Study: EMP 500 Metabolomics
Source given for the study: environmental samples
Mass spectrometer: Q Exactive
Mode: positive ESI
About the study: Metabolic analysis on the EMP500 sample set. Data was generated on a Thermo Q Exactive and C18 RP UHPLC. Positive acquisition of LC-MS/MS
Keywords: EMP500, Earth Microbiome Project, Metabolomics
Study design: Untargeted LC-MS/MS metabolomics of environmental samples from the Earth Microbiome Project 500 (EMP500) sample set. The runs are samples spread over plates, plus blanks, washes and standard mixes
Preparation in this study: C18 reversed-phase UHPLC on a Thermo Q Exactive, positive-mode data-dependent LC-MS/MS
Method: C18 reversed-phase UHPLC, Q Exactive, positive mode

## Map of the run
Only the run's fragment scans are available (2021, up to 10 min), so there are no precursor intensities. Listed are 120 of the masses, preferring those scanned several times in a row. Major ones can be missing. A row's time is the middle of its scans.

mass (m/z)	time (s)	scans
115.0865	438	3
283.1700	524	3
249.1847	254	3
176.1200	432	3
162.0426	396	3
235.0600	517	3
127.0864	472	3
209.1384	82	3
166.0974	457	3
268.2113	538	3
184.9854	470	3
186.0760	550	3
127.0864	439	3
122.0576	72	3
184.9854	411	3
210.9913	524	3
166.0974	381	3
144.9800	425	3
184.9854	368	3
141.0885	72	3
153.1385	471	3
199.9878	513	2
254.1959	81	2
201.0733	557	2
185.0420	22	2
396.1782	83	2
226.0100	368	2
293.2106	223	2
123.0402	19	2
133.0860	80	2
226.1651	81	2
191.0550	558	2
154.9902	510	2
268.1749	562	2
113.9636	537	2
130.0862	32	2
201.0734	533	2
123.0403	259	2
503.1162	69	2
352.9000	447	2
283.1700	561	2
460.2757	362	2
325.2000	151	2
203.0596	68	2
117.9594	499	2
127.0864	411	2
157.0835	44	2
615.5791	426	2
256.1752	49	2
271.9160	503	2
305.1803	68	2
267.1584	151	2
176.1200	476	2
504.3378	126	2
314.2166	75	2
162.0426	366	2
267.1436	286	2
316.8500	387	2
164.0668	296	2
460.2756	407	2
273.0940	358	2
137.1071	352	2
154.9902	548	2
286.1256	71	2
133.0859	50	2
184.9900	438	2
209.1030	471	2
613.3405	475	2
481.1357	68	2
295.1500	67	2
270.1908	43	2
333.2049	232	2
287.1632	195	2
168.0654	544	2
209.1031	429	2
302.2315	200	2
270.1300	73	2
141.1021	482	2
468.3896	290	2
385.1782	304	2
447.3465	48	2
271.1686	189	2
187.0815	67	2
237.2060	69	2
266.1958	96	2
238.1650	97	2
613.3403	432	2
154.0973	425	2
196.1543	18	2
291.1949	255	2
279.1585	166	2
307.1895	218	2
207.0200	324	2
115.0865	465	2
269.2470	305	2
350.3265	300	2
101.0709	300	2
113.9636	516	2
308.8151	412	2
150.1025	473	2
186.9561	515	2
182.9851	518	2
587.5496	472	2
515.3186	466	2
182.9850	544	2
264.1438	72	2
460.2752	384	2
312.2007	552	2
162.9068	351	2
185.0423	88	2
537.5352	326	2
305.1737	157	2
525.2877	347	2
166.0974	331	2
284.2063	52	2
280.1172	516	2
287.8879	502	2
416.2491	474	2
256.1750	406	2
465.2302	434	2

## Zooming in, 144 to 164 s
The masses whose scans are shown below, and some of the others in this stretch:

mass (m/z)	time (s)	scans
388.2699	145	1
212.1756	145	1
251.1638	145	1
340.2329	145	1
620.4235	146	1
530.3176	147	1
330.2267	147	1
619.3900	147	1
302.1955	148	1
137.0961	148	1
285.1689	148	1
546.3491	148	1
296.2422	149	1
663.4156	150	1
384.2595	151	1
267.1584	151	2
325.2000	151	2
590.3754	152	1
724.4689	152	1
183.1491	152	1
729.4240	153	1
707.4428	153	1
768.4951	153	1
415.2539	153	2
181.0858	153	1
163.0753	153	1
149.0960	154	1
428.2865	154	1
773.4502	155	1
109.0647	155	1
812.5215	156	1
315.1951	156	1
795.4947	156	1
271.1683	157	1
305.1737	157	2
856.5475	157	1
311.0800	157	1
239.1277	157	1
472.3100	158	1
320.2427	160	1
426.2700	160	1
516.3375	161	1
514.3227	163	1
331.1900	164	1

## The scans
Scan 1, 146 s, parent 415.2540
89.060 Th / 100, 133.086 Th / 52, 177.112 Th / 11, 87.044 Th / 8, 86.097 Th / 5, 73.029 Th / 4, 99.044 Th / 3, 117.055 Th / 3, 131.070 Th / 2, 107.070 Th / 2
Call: Tentative: Nonaethylene glycol (C18H38O10, [M+H]+), OCCOCCOCCOCCOCCOCCOCCOCCOCCO, or a close isomer.
Peak assignments:
- 87.044: C4H7O2+
- 89.060: C4H9O2+
- 107.070: C4H11O3+
- 131.070: C6H11O3+
- 177.112: C8H17O4+

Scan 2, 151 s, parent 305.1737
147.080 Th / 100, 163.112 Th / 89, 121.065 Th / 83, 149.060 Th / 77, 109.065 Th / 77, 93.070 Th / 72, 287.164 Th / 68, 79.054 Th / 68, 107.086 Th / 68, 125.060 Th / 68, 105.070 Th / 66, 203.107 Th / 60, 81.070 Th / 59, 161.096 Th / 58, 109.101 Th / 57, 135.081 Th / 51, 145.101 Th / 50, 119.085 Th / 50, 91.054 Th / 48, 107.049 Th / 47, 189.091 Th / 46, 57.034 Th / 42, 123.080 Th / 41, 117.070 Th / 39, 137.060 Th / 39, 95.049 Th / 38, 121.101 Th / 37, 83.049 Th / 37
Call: Composition C18H25O4+; not identified further.
Peak assignments:
- 57.034: C3H5O+
- 79.054: C6H7+
- 81.070: C6H9+
- 83.049: C5H7O+
- 91.054: C7H7+
- 93.070: C7H9+
- 95.049: C6H7O+
- 105.070: C8H9+
- 107.049: C7H7O+
- 107.086: C8H11+
- 109.065: C7H9O+
- 109.101: C8H13+
- 117.070: C9H9+
- 119.085: C9H11+
- 121.065: C8H9O+
- 121.101: C9H13+
- 123.080: C8H11O+
- 125.060: C7H9O2+
- 135.081: C9H11O+
- 137.060: C8H9O2+
- 145.101: C11H13+
- 147.080: C10H11O+
- 149.060: C9H9O2+
- 161.096: C11H13O+
- 163.112: C11H15O+
- 189.091: C12H13O2+
- 203.107: C13H15O2+
- 287.164: C18H23O3+ loss of H2O

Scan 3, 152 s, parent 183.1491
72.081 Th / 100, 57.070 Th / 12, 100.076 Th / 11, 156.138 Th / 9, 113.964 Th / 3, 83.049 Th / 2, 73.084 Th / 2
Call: Composition C10H19N2O+; not identified further.
Peak assignments:
- 57.070: C4H9+
- 72.081: C4H10N+
- 100.076: C5H10NO+ loss of C5H9N
- 156.138: C9H18NO+ loss of HCN

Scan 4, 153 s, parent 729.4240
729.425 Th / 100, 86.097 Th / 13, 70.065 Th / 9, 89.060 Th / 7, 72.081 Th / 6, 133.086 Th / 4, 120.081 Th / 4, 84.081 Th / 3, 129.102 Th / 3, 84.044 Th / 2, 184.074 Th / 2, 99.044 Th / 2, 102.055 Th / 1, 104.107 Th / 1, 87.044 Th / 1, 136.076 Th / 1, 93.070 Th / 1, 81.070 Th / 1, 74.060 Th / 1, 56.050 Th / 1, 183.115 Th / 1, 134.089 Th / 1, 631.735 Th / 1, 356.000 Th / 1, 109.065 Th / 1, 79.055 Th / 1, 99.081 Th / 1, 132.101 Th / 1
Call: Fragments with one fitting formula: 120.081 C8H10N+, 109.065 C7H9O+, 104.107 C5H14NO+, 102.055 C4H8NO2+, 99.081 C6H11O+, 99.044 C5H7O2+, 93.070 C7H9+, 89.060 C4H9O2+, 87.044 C4H7O2+, 86.097 C5H12N+, 84.081 C5H10N+, 84.044 C4H6NO+, 81.070 C6H9+, 79.055 C6H7+, 74.060 C3H8NO+, 72.081 C4H10N+, 70.065 C4H8N+, 56.050 C3H6N+. Commonly read as 120.081 (phenylalanine immonium), 89.060 (polyethylene glycol unit), 84.081 (lysine or pipecolate immonium), though other structures fit.

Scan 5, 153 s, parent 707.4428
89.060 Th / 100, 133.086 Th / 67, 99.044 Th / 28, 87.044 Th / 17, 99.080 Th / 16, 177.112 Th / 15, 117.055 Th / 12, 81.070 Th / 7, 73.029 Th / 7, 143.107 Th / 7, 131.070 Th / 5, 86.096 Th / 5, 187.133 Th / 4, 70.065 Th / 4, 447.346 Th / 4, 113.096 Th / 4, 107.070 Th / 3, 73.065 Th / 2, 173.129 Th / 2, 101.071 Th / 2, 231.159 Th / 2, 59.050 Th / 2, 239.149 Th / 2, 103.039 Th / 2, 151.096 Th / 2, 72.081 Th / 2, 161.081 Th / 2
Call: Best ion formula, uncertain: C32H67O16+.
Possible structures for C32H66O16 [M+H]+ (probability):
- CCC(CO)(COCCOCCOCCOCCOCCOCCO)COCCOCCOCCOCCOCCOCCOCCO (in silico), p=0.15
- other, p=0.85
Peak assignments:
- 73.029: C3H5O2+
- 81.070: C6H9+
- 87.044: C4H7O2+
- 89.060: C4H9O2+
- 99.044: C5H7O2+
- 99.080: C6H11O+
- 117.055: C5H9O3+
- 131.070: C6H11O3+
- 143.107: C8H15O2+
- 177.112: C8H17O4+
- 187.133: C10H19O3+

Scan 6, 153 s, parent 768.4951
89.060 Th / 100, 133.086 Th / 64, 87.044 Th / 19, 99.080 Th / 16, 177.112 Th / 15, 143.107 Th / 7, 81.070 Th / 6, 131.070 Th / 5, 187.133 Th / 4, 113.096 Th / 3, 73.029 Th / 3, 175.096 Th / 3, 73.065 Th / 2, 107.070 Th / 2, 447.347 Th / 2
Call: C34H74NO17+; most likely C34H70O17 as [M+NH4]+. No structure assigned.
Possible structures for C34H70O17 [M+NH4]+ (probability):
- CCC(CO)(COCCOCCOCCOCCOCCOCCOCCO)COCCOCCOCCOCCOCCOCCOCCO (in silico), p=0.07
- CCC(COCCOCCOCCOCCO)(COCCOCCOCCOCCOCCO)COCCOCCOCCOCCOCCO (in silico), p=0.04
- other, p=0.89
Peak assignments:
- 81.070: C6H9+
- 87.044: C4H7O2+
- 89.060: C4H9O2+
- 99.080: C6H11O+
- 131.070: C6H11O3+
- 143.107: C8H15O2+
- 177.112: C8H17O4+
- 187.133: C10H19O3+

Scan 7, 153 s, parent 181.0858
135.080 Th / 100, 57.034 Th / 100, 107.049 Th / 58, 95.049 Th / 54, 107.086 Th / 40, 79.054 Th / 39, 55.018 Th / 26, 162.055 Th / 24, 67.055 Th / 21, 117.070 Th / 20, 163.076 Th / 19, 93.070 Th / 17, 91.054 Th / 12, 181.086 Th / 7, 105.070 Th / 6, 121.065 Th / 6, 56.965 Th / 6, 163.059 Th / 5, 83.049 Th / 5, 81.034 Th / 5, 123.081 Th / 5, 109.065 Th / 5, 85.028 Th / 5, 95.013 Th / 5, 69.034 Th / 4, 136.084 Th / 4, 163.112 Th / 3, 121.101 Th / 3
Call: Composition C10H13O3+; not identified further.
Peak assignments:
- 55.018: C3H3O+
- 57.034: C3H5O+
- 67.055: C5H7+
- 69.034: C4H5O+
- 79.054: C6H7+
- 81.034: C5H5O+
- 83.049: C5H7O+ loss of C5H6O2
- 85.028: C4H5O2+ loss of C6H8O
- 91.054: C7H7+ loss of C3H6O3
- 93.070: C7H9+ loss of C3H4O3
- 95.013: C5H3O2+ loss of C5H10O
- 95.049: C6H7O+ loss of C4H6O2
- 105.070: C8H9+ loss of C2H4O3
- 107.049: C7H7O+ loss of C3H6O2
- 107.086: C8H11+ loss of C2H2O3
- 109.065: C7H9O+ loss of C3H4O2
- 117.070: C9H9+ loss of CH2O2 + H2O
- 121.065: C8H9O+ loss of C2H4O2
- 123.081: C8H11O+ loss of C2H2O2
- 135.080: C9H11O+ loss of CH2O2
- 163.076: C10H11O2+ loss of H2O
- 181.086: C10H13O3+ (precursor)

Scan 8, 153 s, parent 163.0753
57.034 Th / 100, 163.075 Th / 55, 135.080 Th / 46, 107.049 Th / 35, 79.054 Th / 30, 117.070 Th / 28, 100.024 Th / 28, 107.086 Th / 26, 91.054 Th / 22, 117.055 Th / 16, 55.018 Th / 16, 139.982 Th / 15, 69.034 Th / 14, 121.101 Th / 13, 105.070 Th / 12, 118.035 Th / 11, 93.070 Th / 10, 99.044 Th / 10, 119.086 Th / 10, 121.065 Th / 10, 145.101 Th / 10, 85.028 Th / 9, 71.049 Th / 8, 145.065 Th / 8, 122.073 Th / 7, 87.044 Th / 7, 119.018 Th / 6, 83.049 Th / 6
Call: Composition C10H11O2+; not identified further.
Peak assignments:
- 55.018: C3H3O+
- 57.034: C3H5O+
- 69.034: C4H5O+ loss of C6H6O
- 71.049: C4H7O+ loss of C6H4O
- 79.054: C6H7+ loss of C4H4O2
- 83.049: C5H7O+ loss of C5H4O
- 85.028: C4H5O2+ loss of C6H6
- 87.044: C4H7O2+ loss of C6H4
- 91.054: C7H7+ loss of C3H4O2
- 93.070: C7H9+ loss of C3H2O2
- 99.044: C5H7O2+ loss of C5H4
- 105.070: C8H9+ loss of C2H2O2
- 107.049: C7H7O+ loss of C3H4O
- 107.086: C8H11+ loss of C2O2
- 117.070: C9H9+ loss of CH2O2
- 119.086: C9H11+ loss of CO2
- 121.065: C8H9O+ loss of C2H2O
- 135.080: C9H11O+ loss of CO
- 145.065: C10H9O+ loss of H2O
- 163.075: C10H11O2+ (precursor)

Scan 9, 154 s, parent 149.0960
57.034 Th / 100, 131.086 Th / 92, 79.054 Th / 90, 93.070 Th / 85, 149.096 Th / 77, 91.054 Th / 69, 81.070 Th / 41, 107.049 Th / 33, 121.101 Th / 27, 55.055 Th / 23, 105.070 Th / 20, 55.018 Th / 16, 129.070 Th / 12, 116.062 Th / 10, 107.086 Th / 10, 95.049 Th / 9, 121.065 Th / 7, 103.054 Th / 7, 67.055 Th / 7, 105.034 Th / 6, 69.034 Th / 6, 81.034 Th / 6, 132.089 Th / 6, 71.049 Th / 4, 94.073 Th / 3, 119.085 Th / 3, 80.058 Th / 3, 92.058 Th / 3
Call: Composition C10H13O+; not identified further.
Peak assignments:
- 55.018: C3H3O+ loss of C7H10
- 55.055: C4H7+ loss of C6H6O
- 57.034: C3H5O+ loss of C7H8
- 67.055: C5H7+ loss of C5H6O
- 69.034: C4H5O+ loss of C6H8
- 79.054: C6H7+ loss of C4H6O
- 81.034: C5H5O+ loss of C5H8
- 81.070: C6H9+ loss of C4H4O
- 91.054: C7H7+ loss of C3H6O
- 93.070: C7H9+ loss of C3H4O
- 95.049: C6H7O+ loss of C4H6
- 103.054: C8H7+ loss of C2H6O
- 105.034: C7H5O+ loss of C3H8
- 105.070: C8H9+ loss of C2H4O
- 107.049: C7H7O+ loss of C3H6
- 107.086: C8H11+ loss of C2H2O
- 116.062: C9H8+•
- 121.065: C8H9O+ loss of C2H4
- 121.101: C9H13+ loss of CO
- 131.086: C10H11+ loss of H2O
- 149.096: C10H13O+ (precursor)

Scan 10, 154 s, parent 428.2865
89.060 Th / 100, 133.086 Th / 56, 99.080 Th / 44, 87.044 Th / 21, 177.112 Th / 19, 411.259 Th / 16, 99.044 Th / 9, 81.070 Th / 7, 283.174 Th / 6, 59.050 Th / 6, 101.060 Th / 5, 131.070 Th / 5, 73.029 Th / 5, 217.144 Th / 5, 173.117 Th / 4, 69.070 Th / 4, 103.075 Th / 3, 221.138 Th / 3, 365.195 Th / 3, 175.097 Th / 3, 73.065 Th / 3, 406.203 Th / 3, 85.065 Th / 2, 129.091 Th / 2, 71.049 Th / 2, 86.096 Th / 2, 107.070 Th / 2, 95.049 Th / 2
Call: Best ion formula, uncertain: C19H42NO9+.
Possible structures for C19H38O9 [M+NH4]+ (probability):
- C=CCOCCOCCOCCOCCOCCOCCOCCOCCO, p=0.26
- other, p=0.74
Peak assignments:
- 59.050: C3H7O+
- 73.029: C3H5O2+
- 81.070: C6H9+
- 87.044: C4H7O2+
- 89.060: C4H9O2+
- 99.044: C5H7O2+
- 99.080: C6H11O+
- 101.060: C5H9O2+
- 131.070: C6H11O3+
- 173.117: C9H17O3+
- 177.112: C8H17O4+
- 217.144: C11H21O4+
- 283.174: C12H27O7+
- 411.259: C19H39O9+ loss of NH3

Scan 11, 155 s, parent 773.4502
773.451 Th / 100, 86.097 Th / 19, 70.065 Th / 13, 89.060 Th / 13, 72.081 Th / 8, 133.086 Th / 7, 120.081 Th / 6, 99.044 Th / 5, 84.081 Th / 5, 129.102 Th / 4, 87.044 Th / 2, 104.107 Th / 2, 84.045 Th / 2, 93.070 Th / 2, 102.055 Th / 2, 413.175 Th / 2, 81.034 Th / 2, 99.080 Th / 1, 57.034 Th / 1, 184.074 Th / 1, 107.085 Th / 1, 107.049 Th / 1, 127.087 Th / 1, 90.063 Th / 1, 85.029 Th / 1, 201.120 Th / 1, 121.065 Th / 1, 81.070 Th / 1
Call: Comes out with scan 6, and the two masses fit one molecule, C34H70O17, as [M+NH4]+ there and [M+Na]+ here. Going by this scan only: Fragments with one fitting formula: 121.065 C8H9O+, 120.081 C8H10N+, 107.085 C8H11+, 104.107 C5H14NO+, 102.055 C4H8NO2+, 93.070 C7H9+, 89.060 C4H9O2+, 87.044 C4H7O2+, 86.097 C5H12N+, 85.029 C4H5O2+, 84.081 C5H10N+, 84.045 C4H6NO+, 81.070 C6H9+, 81.034 C5H5O+, 72.081 C4H10N+, 70.065 C4H8N+, 57.034 C3H5O+. Commonly read as 120.081 (phenylalanine immonium), 89.060 (polyethylene glycol unit), 84.081 (lysine or pipecolate immonium), though other structures fit.

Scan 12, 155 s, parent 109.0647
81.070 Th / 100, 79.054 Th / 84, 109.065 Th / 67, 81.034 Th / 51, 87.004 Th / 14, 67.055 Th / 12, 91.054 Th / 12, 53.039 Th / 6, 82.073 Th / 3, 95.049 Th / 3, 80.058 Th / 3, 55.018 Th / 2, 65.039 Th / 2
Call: Composition C7H9O+; not identified further.
Peak assignments:
- 53.039: C4H5+ loss of C3H4O
- 67.055: C5H7+ loss of C2H2O
- 79.054: C6H7+ loss of CH2O
- 81.034: C5H5O+ loss of C2H4
- 81.070: C6H9+ loss of CO
- 91.054: C7H7+ loss of H2O
- 109.065: C7H9O+ (precursor)

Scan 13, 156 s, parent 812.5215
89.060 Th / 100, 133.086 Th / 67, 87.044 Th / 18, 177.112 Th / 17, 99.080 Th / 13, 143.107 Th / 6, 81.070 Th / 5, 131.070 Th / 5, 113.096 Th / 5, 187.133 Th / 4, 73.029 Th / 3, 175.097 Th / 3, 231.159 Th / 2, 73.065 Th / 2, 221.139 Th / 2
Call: C36H78NO18+; most likely C36H74O18 as [M+NH4]+. No structure assigned. Likely class: Organooxygen compounds.
Peak assignments:
- 81.070: C6H9+
- 87.044: C4H7O2+
- 89.060: C4H9O2+
- 99.080: C6H11O+
- 113.096: C7H13O+
- 131.070: C6H11O3+
- 143.107: C8H15O2+
- 177.112: C8H17O4+

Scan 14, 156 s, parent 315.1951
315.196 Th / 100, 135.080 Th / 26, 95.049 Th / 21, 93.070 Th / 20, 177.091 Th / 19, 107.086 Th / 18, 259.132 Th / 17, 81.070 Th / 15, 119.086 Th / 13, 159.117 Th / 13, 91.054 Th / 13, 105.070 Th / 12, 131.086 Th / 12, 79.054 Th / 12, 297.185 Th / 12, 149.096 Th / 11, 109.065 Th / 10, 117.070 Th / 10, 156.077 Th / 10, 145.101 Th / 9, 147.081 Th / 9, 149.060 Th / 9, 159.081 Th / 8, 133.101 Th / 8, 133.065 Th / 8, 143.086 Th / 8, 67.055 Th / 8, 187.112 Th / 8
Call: Composition C20H27O3+; not identified further.
Peak assignments:
- 67.055: C5H7+
- 79.054: C6H7+
- 81.070: C6H9+
- 91.054: C7H7+
- 93.070: C7H9+
- 95.049: C6H7O+
- 105.070: C8H9+
- 107.086: C8H11+
- 109.065: C7H9O+
- 117.070: C9H9+
- 119.086: C9H11+
- 131.086: C10H11+
- 133.065: C9H9O+
- 135.080: C9H11O+
- 143.086: C11H11+
- 145.101: C11H13+
- 147.081: C10H11O+
- 149.060: C9H9O2+
- 149.096: C10H13O+
- 159.081: C11H11O+
- 159.117: C12H15+
- 177.091: C11H13O2+
- 187.112: C13H15O+
- 259.132: C16H19O3+ loss of C4H8
- 297.185: C20H25O2+ loss of H2O
- 315.196: C20H27O3+ (precursor)

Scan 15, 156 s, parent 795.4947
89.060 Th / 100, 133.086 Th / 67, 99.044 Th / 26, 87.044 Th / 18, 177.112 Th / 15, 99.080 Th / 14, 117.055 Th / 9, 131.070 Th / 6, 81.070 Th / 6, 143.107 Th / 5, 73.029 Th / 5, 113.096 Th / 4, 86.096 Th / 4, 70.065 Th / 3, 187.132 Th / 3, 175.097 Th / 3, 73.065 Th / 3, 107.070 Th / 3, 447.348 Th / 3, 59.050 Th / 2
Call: Appears at about the same time as scan 13, and the two masses fit one molecule, C36H74O18, as [M+NH4]+ there and [M+H]+ here. The ion is then C36H75O18+.
Peak assignments:
- 73.029: C3H5O2+
- 81.070: C6H9+
- 87.044: C4H7O2+
- 89.060: C4H9O2+
- 99.044: C5H7O2+
- 99.080: C6H11O+
- 113.096: C7H13O+
- 117.055: C5H9O3+
- 131.070: C6H11O3+
- 143.107: C8H15O2+
- 177.112: C8H17O4+

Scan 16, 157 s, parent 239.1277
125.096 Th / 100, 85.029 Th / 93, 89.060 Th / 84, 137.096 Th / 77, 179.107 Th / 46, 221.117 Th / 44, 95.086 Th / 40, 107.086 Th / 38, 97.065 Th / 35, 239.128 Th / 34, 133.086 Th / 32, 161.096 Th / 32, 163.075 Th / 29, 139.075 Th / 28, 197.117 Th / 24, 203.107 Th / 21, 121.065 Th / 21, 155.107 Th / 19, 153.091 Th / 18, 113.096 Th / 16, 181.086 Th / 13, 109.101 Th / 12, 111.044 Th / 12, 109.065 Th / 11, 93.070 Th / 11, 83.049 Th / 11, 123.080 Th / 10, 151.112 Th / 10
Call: C13H19O4+; most likely C13H18O4 as [M+H]+. No structure assigned.
Peak assignments:
- 83.049: C5H7O+
- 85.029: C4H5O2+
- 89.060: C4H9O2+
- 93.070: C7H9+
- 95.086: C7H11+
- 97.065: C6H9O+
- 107.086: C8H11+
- 109.065: C7H9O+
- 109.101: C8H13+
- 111.044: C6H7O2+
- 113.096: C7H13O+
- 121.065: C8H9O+
- 123.080: C8H11O+
- 125.096: C8H13O+
- 137.096: C9H13O+
- 139.075: C8H11O2+
- 151.112: C10H15O+ loss of C3H4O3
- 153.091: C9H13O2+ loss of C4H6O2
- 155.107: C9H15O2+ loss of C4H4O2
- 161.096: C11H13O+ loss of C2H6O3
- 163.075: C10H11O2+ loss of C3H8O2
- 179.107: C11H15O2+ loss of C2H4O2
- 181.086: C10H13O3+ loss of C3H6O
- 197.117: C11H17O3+ loss of C2H2O
- 203.107: C13H15O2+ loss of 2 H2O
- 221.117: C13H17O3+ loss of H2O
- 239.128: C13H19O4+ (precursor)

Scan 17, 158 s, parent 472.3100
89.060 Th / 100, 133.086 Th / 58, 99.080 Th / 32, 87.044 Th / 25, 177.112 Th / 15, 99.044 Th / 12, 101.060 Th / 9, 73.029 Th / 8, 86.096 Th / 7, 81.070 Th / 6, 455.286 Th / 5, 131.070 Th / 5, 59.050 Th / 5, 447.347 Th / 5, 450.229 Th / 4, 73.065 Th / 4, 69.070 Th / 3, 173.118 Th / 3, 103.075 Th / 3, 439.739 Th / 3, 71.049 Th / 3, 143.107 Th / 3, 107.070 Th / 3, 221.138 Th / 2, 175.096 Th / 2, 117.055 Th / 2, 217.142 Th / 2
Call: C21H46NO10+; most likely C21H42O10 as [M+NH4]+. No structure assigned.
Peak assignments:
- 59.050: C3H7O+
- 73.029: C3H5O2+
- 81.070: C6H9+
- 87.044: C4H7O2+
- 89.060: C4H9O2+
- 99.044: C5H7O2+
- 99.080: C6H11O+
- 101.060: C5H9O2+
- 131.070: C6H11O3+
- 177.112: C8H17O4+
- 455.286: C21H43O10+ loss of NH3

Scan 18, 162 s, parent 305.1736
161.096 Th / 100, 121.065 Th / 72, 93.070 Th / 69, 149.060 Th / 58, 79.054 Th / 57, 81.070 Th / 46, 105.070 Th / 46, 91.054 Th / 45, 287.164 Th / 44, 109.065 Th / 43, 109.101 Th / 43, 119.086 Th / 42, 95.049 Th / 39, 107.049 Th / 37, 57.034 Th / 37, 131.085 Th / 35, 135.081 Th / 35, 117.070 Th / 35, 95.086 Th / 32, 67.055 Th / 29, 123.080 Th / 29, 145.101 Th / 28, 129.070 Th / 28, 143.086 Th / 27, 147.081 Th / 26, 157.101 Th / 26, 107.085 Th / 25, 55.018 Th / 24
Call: Composition C18H25O4+; not identified further.
Peak assignments:
- 55.018: C3H3O+
- 57.034: C3H5O+
- 67.055: C5H7+
- 79.054: C6H7+
- 81.070: C6H9+
- 91.054: C7H7+
- 93.070: C7H9+
- 95.049: C6H7O+
- 95.086: C7H11+
- 105.070: C8H9+
- 107.049: C7H7O+
- 107.085: C8H11+
- 109.065: C7H9O+
- 109.101: C8H13+
- 117.070: C9H9+
- 119.086: C9H11+
- 121.065: C8H9O+
- 123.080: C8H11O+
- 129.070: C10H9+
- 131.085: C10H11+
- 135.081: C9H11O+
- 143.086: C11H11+
- 145.101: C11H13+
- 147.081: C10H11O+
- 149.060: C9H9O2+
- 157.101: C12H13+
- 161.096: C11H13O+
- 287.164: C18H23O3+ loss of H2O

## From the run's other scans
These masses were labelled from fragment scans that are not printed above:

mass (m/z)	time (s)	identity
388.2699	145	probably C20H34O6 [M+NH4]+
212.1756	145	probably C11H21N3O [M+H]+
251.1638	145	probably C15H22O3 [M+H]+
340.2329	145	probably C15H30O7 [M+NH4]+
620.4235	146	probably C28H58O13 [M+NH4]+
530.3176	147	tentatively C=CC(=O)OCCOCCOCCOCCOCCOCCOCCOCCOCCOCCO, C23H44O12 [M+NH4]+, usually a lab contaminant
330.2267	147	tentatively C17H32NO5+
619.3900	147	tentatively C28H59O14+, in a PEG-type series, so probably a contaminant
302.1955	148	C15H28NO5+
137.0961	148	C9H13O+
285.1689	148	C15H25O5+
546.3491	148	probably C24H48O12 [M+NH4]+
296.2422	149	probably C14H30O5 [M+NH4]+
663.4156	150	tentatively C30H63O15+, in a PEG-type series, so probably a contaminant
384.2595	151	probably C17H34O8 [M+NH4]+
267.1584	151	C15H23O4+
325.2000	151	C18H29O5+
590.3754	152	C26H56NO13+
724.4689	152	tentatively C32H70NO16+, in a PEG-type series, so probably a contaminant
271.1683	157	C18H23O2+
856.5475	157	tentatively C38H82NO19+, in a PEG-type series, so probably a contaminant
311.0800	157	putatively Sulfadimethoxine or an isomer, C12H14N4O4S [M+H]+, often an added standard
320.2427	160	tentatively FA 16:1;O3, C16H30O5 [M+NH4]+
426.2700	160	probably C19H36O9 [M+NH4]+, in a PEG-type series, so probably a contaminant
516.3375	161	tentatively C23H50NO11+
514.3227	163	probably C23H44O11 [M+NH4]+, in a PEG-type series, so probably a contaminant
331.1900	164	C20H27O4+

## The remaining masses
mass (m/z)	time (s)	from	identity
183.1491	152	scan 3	C10H19N2O+
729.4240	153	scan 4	not assigned
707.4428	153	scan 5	tentatively C32H67O16+, in a PEG-type series, so probably a contaminant
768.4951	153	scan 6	probably C34H70O17 [M+NH4]+, in a PEG-type series, so probably a contaminant
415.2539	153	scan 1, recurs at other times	tentatively Nonaethylene glycol or an isomer, C18H38O10 [M+H]+, usually a lab contaminant (perhaps background, or a peak's tail)
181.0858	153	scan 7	C10H13O3+
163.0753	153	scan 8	C10H11O2+
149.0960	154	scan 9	C10H13O+
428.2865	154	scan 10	tentatively C19H42NO9+
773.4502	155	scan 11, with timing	probably [M+Na]+ of the molecule that gives 768.4951 (C34H70O17), in a PEG-type series, so probably a contaminant
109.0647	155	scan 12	C7H9O+
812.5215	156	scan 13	probably C36H74O18 [M+NH4]+, in a PEG-type series, so probably a contaminant
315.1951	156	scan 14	C20H27O3+
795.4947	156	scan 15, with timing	probably [M+H]+ of the molecule that gives 812.5215 (C36H74O18), in a PEG-type series, so probably a contaminant
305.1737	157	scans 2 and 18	C18H25O4+
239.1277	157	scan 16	probably C13H18O4 [M+H]+
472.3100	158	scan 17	probably C21H42O10 [M+NH4]+

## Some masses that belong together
- At 153 s, 2 masses probably come from one molecule, C34H70O17, in a PEG-type series, so probably a contaminant: 768.4951 [M+NH4]+ and 773.4502 [M+Na]+.
- At 156 s, 2 masses probably come from one molecule, C36H74O18, in a PEG-type series, so probably a contaminant: 812.5215 [M+NH4]+ and 795.4947 [M+H]+.